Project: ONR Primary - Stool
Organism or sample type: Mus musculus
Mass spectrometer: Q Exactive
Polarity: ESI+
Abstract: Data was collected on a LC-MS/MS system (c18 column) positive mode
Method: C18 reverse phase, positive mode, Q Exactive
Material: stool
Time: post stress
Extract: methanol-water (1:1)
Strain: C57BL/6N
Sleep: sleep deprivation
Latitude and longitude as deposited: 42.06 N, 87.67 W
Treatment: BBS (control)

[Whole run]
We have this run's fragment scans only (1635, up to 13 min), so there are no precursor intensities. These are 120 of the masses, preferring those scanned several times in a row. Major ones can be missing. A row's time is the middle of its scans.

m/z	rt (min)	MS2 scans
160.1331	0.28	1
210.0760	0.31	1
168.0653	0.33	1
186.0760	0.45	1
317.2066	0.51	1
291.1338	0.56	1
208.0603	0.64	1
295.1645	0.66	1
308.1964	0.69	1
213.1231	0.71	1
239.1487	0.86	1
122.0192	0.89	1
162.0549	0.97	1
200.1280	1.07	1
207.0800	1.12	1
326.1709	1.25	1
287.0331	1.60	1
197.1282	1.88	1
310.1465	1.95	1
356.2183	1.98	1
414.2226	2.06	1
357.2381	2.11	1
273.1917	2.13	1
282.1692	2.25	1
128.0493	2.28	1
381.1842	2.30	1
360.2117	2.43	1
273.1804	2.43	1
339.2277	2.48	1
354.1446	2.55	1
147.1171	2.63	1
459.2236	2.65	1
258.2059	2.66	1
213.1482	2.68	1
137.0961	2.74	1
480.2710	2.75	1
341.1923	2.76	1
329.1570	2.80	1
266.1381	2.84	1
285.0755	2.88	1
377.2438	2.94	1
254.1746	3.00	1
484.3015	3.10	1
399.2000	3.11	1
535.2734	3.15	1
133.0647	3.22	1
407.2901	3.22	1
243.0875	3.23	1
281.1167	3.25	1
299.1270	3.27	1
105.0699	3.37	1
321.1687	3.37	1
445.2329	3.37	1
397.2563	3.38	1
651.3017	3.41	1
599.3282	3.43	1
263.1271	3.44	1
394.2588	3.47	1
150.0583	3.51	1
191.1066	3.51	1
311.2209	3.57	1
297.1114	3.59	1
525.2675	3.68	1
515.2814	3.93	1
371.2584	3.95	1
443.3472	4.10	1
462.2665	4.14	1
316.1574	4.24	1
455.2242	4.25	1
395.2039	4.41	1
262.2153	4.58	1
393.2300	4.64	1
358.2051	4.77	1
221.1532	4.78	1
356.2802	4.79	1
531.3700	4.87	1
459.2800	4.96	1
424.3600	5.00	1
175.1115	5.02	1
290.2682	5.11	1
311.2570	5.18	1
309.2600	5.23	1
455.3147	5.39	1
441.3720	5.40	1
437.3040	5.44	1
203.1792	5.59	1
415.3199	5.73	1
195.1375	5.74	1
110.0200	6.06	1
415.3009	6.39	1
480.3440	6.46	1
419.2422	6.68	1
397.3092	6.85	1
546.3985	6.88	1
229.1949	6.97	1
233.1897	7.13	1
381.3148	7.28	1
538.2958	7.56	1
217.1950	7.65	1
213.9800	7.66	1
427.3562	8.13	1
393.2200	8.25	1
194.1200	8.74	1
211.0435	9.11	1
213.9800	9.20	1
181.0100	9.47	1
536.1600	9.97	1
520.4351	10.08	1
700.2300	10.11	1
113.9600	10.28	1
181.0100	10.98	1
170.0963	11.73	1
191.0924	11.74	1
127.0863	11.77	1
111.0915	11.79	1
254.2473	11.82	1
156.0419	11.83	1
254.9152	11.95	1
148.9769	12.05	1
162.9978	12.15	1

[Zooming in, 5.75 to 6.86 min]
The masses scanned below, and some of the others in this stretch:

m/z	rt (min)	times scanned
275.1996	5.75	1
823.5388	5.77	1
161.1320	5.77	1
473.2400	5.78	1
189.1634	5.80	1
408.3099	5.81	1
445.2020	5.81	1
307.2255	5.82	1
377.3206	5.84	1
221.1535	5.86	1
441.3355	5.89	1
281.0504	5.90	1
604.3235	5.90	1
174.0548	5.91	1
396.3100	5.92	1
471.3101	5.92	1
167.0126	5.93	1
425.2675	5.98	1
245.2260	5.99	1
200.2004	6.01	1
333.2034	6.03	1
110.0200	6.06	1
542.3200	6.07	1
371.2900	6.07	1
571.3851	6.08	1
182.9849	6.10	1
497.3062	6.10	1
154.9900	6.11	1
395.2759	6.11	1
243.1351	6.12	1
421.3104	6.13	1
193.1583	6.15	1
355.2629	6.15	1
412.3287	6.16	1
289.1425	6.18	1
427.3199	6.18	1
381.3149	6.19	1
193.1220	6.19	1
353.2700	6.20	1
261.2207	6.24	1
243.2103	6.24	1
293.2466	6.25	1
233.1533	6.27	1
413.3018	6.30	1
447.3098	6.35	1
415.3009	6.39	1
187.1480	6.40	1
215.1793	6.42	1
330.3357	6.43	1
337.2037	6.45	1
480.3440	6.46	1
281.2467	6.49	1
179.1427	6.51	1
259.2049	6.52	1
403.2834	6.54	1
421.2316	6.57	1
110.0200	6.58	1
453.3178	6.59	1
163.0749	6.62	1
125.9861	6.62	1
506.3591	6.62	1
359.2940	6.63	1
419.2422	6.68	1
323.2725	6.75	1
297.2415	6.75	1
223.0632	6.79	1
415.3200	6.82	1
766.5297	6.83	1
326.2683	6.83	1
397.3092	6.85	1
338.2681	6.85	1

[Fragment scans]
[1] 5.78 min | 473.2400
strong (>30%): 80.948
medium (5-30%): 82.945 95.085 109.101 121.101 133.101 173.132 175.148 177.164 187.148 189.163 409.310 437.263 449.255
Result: Losses from the precursor: HCl to 437.263. By mass alone: 173.132 C13H17+, 133.101 C10H13+, 121.101 C9H13+, 109.101 C8H13+, 95.085 C7H11+.

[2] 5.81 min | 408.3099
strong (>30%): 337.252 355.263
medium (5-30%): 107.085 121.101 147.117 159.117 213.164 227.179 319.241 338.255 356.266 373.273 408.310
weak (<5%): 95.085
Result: Tentatively 7alpha-hydroxy-3-oxo-5beta-cholan-24-oate, CC(CCC(=O)O)C1CCC2C3C(O)CC4CC(=O)CCC4(C)C3CCC12C or a related isomer (C24H38O4, [M+NH4]+). Likely class: Steroids and steroid derivatives.
Peaks: 95.085 C7H11+; 107.085 C8H11+; 121.101 C9H13+; 147.117 C11H15+; 159.117 C12H15+; 213.164 C16H21+; 319.241 C24H31+; 337.252 C24H33O+; 355.263 C24H35O2+ (loss of 2 H2O + NH3); 373.273 C24H37O3+ (loss of H2O + NH3); 408.310 C24H42NO4+ (precursor)

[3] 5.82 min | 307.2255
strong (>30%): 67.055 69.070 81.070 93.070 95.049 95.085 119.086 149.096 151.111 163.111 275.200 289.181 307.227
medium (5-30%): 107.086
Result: The ion is C19H31O3+.
Peaks: 67.055 C5H7+; 69.070 C5H9+; 81.070 C6H9+; 93.070 C7H9+; 95.049 C6H7O+; 95.085 C7H11+; 107.086 C8H11+; 119.086 C9H11+; 149.096 C10H13O+; 151.111 C10H15O+; 163.111 C11H15O+; 275.200 C18H27O2+ (loss of CH4O); 307.227 C19H31O3+ (precursor)

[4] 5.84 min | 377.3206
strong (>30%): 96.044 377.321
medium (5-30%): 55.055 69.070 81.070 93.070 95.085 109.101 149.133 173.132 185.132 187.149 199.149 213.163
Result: Best ion formula, uncertain: C28H41+. A better scan would help confirm this.
Peaks: 55.055 C4H7+; 69.070 C5H9+; 81.070 C6H9+; 93.070 C7H9+; 95.085 C7H11+; 109.101 C8H13+; 149.133 C11H17+; 173.132 C13H17+; 185.132 C14H17+; 187.149 C14H19+; 213.163 C16H21+; 377.321 C28H41+ (precursor)

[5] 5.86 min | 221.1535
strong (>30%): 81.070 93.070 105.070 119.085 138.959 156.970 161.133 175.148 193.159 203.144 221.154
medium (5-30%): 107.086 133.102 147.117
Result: The ion is C14H21O2+.
Peaks: 81.070 C6H9+; 93.070 C7H9+; 105.070 C8H9+; 107.086 C8H11+; 119.085 C9H11+; 133.102 C10H13+ (loss of C4H8O2); 147.117 C11H15+ (loss of C3H6O2); 161.133 C12H17+ (loss of C2H4O2); 175.148 C13H19+ (loss of CH2O2); 193.159 C13H21O+ (loss of CO); 221.154 C14H21O2+ (precursor)

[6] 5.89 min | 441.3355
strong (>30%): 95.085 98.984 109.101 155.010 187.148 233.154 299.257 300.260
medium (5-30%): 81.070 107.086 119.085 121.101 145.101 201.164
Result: Best ion formula, uncertain: C29H45O3+.
Peaks: 81.070 C6H9+; 95.085 C7H11+; 107.086 C8H11+; 109.101 C8H13+; 119.085 C9H11+; 121.101 C9H13+; 145.101 C11H13+; 187.148 C14H19+; 201.164 C15H21+; 233.154 C15H21O2+; 299.257 C18H35O3+

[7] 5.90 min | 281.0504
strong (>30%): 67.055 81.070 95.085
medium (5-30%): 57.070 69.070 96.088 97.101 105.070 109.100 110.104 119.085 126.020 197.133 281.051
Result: Reads as siloxane background ion. A better scan would help confirm this.

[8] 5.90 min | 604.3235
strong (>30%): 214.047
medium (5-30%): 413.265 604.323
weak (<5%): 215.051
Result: Best ion formula, uncertain: C34H47NNaO7+.
Ranked candidates for C34H47NO7 [M+Na]+: CC(CCC(=O)O)C1CCC2C3C(O)CC4CC(OC(=O)CC5C(=O)Nc6ccccc65)CCC4(C)C3CC(O)C12C (in silico) (23%); not listed (77%)
Peaks: 214.047 C10H9NNaO3+; 413.265 C24H38NaO4+; 604.323 C34H47NNaO7+ (precursor)

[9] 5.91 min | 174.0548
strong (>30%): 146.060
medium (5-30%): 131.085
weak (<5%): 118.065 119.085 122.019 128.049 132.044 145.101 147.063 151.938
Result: Likely formula C10H7NO2 ([M+H]+, ion C10H8NO2+).
Ranked candidates: (2-oxo-2,3-dihydro-1H-indol-3-yl)acetic acid, O=C(O)CC1C(O)=Nc2ccccc21 as [M+H-H2O]+ (18%); N-Phenylmaleimide, O=C1C=CC(=O)N1c1ccccc1 as [M+H]+ (9%); 2-quinolinecarboxylic acid, O=C(O)c1ccc2ccccc2n1 as [M+H]+ (4%); not listed (69%)
Peaks: 146.060 C9H8NO+ (loss of CO)

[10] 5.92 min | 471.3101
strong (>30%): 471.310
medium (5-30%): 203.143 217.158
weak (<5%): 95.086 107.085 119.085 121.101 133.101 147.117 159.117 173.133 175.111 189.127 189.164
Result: The ion is C29H43O5+.
Peaks: 95.086 C7H11+; 107.085 C8H11+; 119.085 C9H11+; 121.101 C9H13+; 133.101 C10H13+; 147.117 C11H15+; 159.117 C12H15+; 173.133 C13H17+; 175.111 C12H15O+; 189.127 C13H17O+; 189.164 C14H21+; 203.143 C14H19O+; 217.158 C15H21O+; 471.310 C29H43O5+ (precursor)

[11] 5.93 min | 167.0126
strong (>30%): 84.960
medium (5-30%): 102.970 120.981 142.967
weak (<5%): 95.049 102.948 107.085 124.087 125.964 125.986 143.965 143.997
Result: Reads as inorganic or metal-containing ion.

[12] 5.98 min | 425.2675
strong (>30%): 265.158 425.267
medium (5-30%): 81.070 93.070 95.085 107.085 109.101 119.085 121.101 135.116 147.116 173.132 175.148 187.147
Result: The ion is C27H37O4+.
Peaks: 81.070 C6H9+; 93.070 C7H9+; 95.085 C7H11+; 107.085 C8H11+; 109.101 C8H13+; 119.085 C9H11+; 121.101 C9H13+; 135.116 C10H15+; 147.116 C11H15+; 173.132 C13H17+; 175.148 C13H19+; 187.147 C14H19+; 265.158 C19H21O+; 425.267 C27H37O4+ (precursor)

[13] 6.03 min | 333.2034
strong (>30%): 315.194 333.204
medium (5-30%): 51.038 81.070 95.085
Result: Best ion formula, uncertain: C18H30NaO4+.
Peaks: 81.070 C6H9+; 95.085 C7H11+; 315.194 C18H28NaO3+ (loss of H2O); 333.204 C18H30NaO4+ (precursor)

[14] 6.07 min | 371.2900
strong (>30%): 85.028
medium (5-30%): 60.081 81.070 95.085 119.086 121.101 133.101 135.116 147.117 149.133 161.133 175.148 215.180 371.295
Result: Formula candidates: C20H39N2O4+, score 0.82. Top candidate: [M+H]+ of C20H38N2O4. Under C20H39N2O4+: assigned ions: 175.148 C13H19+, 161.133 C12H17+, 149.133 C11H17+, 147.117 C11H15+, 135.116 C10H15+, 133.101 C10H13+, 121.101 C9H13+, 119.086 C9H11+, 95.085 C7H11+, 85.028 C4H5O2+, 81.070 C6H9+, 60.081 C3H10N+.

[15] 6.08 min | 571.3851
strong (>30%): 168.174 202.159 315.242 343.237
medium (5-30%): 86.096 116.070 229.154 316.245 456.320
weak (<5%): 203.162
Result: Formula candidates: C32H51N4O5+, score 0.22. By mass alone: 168.174 C11H22N+, 116.070 C5H10NO2+, 86.096 C5H12N+.

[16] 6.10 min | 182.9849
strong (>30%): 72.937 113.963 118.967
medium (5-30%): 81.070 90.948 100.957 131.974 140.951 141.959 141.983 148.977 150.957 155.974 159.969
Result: Reads as inorganic or metal-containing ion.

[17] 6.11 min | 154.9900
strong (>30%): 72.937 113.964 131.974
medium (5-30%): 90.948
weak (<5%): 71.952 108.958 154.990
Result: Reads as inorganic or metal-containing ion.

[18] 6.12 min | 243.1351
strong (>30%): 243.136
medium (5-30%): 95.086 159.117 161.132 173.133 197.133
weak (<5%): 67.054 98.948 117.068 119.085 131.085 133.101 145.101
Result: Best ion formula, uncertain: C14H20NaO2+.
Peaks: 67.054 C5H7+; 95.086 C7H11+; 119.085 C9H11+; 131.085 C10H11+; 133.101 C10H13+; 145.101 C11H13+ (loss of C3H7NaO2); 159.117 C12H15+ (loss of C2H5NaO2); 161.132 C12H17+ (loss of C2H3NaO2); 173.133 C13H17+ (loss of CH3NaO2); 243.136 C14H20NaO2+ (precursor)

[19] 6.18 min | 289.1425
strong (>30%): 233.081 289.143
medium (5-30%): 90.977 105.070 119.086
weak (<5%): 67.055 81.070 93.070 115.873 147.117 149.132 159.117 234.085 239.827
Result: Likely formula C17H20O4 ([M+H]+, ion C17H21O4+).
Peaks: 81.070 C6H9+; 105.070 C8H9+; 119.086 C9H11+; 233.081 C13H13O4+ (loss of C4H8); 289.143 C17H21O4+ (precursor)

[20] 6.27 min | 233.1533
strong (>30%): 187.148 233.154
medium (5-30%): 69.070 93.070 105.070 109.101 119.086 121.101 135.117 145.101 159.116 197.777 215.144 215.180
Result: The ion is C15H21O2+.
Peaks: 69.070 C5H9+; 93.070 C7H9+; 105.070 C8H9+; 109.101 C8H13+; 119.086 C9H11+; 121.101 C9H13+; 135.117 C10H15+ (loss of C5H6O2); 145.101 C11H13+ (loss of C4H8O2); 159.116 C12H15+ (loss of C3H6O2); 187.148 C14H19+ (loss of CH2O2); 233.154 C15H21O2+ (precursor)

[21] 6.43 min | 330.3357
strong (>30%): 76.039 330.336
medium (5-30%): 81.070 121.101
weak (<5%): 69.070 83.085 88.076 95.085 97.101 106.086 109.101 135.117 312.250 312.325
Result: The ion is C20H44NO2+.
Peaks: 69.070 C5H9+; 81.070 C6H9+; 83.085 C6H11+; 95.085 C7H11+; 97.101 C7H13+; 109.101 C8H13+; 121.101 C9H13+; 135.117 C10H15+; 312.325 C20H42NO+ (loss of H2O); 330.336 C20H44NO2+ (precursor)

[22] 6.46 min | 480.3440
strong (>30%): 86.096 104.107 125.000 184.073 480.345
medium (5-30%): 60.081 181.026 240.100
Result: The ion is C24H51NO6P+. Likely class: Glycerophospholipids.
Peaks: 60.081 C3H10N+; 86.096 C5H12N+; 104.107 C5H14NO+; 125.000 C2H6O4P+; 181.026 C5H10O5P+; 184.073 C5H15NO4P+; 240.100 C8H19NO5P+; 480.345 C24H51NO6P+ (precursor)

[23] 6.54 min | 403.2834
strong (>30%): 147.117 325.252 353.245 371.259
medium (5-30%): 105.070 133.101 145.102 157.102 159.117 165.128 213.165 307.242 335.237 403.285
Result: Likely formula C25H38O4 ([M+H]+, ion C25H39O4+). Likely class: Steroids and steroid derivatives.
Ranked candidates for C25H38O4 [M+H]+: COC(=O)CCC(C)C1CCC2C3CCC4CC(=O)CCC4(C)C3CC(=O)C12C (27%); COC(=O)CCC(C)C1CCC2C3CCC4CC5CCC4(C)C3(O5)C(=O)CC12C (5%); COC(=O)CCC(C)C1CCC2C3C(=O)CC4CCCCC4(C)C3C(=O)CC12C (3%); not listed (65%)
Peaks: 105.070 C8H9+; 133.101 C10H13+; 145.102 C11H13+; 147.117 C11H15+; 157.102 C12H13+; 159.117 C12H15+; 165.128 C11H17O+; 213.165 C16H21+; 307.242 C23H31+; 325.252 C23H33O+ (loss of C2H6O3); 335.237 C24H31O+; 371.259 C24H35O3+ (loss of CH4O); 403.285 C25H39O4+ (precursor)

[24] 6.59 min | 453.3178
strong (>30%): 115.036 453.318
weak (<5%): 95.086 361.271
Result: Likely formula C24H46O6 ([M+Na]+, ion C24H46NaO6+).
Peaks: 115.036 C3H8NaO3+; 361.271 C21H38NaO3+ (loss of C3H8O3); 453.318 C24H46NaO6+ (precursor)

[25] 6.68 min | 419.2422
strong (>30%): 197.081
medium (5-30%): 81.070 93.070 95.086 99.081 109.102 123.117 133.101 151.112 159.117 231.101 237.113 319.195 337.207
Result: The ion is C24H35O6+. Likely class: Prenol lipids.
Peaks: 81.070 C6H9+; 93.070 C7H9+; 95.086 C7H11+; 99.081 C6H11O+; 109.102 C8H13+; 123.117 C9H15+; 133.101 C10H13+; 151.112 C10H15O+; 159.117 C12H15+; 197.081 C10H13O4+; 231.101 C14H15O3+; 237.113 C13H17O4+

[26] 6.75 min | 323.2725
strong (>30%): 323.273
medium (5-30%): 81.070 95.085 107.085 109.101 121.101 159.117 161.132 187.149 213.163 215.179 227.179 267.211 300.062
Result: The ion is C24H35+.
Peaks: 81.070 C6H9+; 95.085 C7H11+; 107.085 C8H11+; 109.101 C8H13+; 121.101 C9H13+; 159.117 C12H15+; 161.132 C12H17+; 187.149 C14H19+; 213.163 C16H21+; 215.179 C16H23+; 227.179 C17H23+ (loss of C7H12); 267.211 C20H27+ (loss of C4H8); 323.273 C24H35+ (precursor)

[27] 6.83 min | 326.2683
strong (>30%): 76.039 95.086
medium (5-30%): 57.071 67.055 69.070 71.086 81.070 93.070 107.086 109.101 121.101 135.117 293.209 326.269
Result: The ion is C19H36NO3+. Likely class: Carboxylic acids and derivatives.
Peaks: 57.071 C4H9+; 67.055 C5H7+; 69.070 C5H9+; 71.086 C5H11+; 76.039 C2H6NO2+; 81.070 C6H9+; 93.070 C7H9+; 95.086 C7H11+; 107.086 C8H11+; 109.101 C8H13+; 121.101 C9H13+; 135.117 C10H15+; 326.269 C19H36NO3+ (precursor)

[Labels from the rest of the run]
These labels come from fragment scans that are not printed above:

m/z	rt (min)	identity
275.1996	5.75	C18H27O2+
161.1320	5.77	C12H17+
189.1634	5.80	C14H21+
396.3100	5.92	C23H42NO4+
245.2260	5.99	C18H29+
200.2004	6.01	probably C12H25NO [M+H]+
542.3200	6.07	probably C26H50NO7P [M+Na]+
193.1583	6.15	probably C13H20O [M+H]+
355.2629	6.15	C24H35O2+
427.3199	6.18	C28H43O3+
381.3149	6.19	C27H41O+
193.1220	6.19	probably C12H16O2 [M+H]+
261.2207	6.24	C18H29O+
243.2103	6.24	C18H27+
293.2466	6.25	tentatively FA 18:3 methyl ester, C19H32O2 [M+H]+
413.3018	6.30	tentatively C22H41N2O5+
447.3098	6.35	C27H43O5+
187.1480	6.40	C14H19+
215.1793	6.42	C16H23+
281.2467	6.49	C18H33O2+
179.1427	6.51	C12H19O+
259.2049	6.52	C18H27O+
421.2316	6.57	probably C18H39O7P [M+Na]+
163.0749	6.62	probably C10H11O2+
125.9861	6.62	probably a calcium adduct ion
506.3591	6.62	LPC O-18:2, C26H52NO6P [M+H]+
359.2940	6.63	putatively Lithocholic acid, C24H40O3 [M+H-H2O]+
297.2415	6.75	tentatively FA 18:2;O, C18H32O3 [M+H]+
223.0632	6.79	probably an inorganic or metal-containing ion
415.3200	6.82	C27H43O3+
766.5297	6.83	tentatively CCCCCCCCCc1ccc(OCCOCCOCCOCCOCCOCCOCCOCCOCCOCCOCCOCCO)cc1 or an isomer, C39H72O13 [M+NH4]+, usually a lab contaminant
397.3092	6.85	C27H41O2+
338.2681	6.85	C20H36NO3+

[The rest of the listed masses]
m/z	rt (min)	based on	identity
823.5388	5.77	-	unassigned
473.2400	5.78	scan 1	unassigned
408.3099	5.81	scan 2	tentatively 7alpha-hydroxy-3-oxo-5beta-cholan-24-oate or an isomer, C24H38O4 [M+NH4]+
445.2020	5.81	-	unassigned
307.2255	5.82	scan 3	C19H31O3+
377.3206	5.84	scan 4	tentatively C28H41+
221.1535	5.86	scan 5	C14H21O2+
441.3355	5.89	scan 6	tentatively C29H45O3+
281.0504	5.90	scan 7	probably a siloxane background ion
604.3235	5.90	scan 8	tentatively C34H47NNaO7+
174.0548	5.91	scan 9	probably C10H7NO2 [M+H]+
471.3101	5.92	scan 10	C29H43O5+
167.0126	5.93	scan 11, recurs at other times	probably an inorganic or metal-containing ion (perhaps background, or a peak's tail)
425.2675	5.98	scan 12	C27H37O4+
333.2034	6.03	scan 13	tentatively C18H30NaO4+
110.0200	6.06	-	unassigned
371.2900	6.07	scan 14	unassigned
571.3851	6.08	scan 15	unassigned
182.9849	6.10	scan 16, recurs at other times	probably an inorganic or metal-containing ion (perhaps background, or a peak's tail)
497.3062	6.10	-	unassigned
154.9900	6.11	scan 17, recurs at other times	probably an inorganic or metal-containing ion (perhaps background, or a peak's tail)
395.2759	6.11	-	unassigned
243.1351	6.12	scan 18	tentatively C14H20NaO2+
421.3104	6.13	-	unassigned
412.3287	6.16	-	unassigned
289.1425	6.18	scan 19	probably C17H20O4 [M+H]+
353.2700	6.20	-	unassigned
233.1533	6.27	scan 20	C15H21O2+
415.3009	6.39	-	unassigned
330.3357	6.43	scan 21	C20H44NO2+
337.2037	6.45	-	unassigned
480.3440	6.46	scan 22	C24H51NO6P+
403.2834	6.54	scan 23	probably C25H38O4 [M+H]+
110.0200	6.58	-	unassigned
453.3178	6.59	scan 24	probably C24H46O6 [M+Na]+
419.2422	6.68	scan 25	C24H35O6+
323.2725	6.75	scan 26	C24H35+
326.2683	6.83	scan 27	C19H36NO3+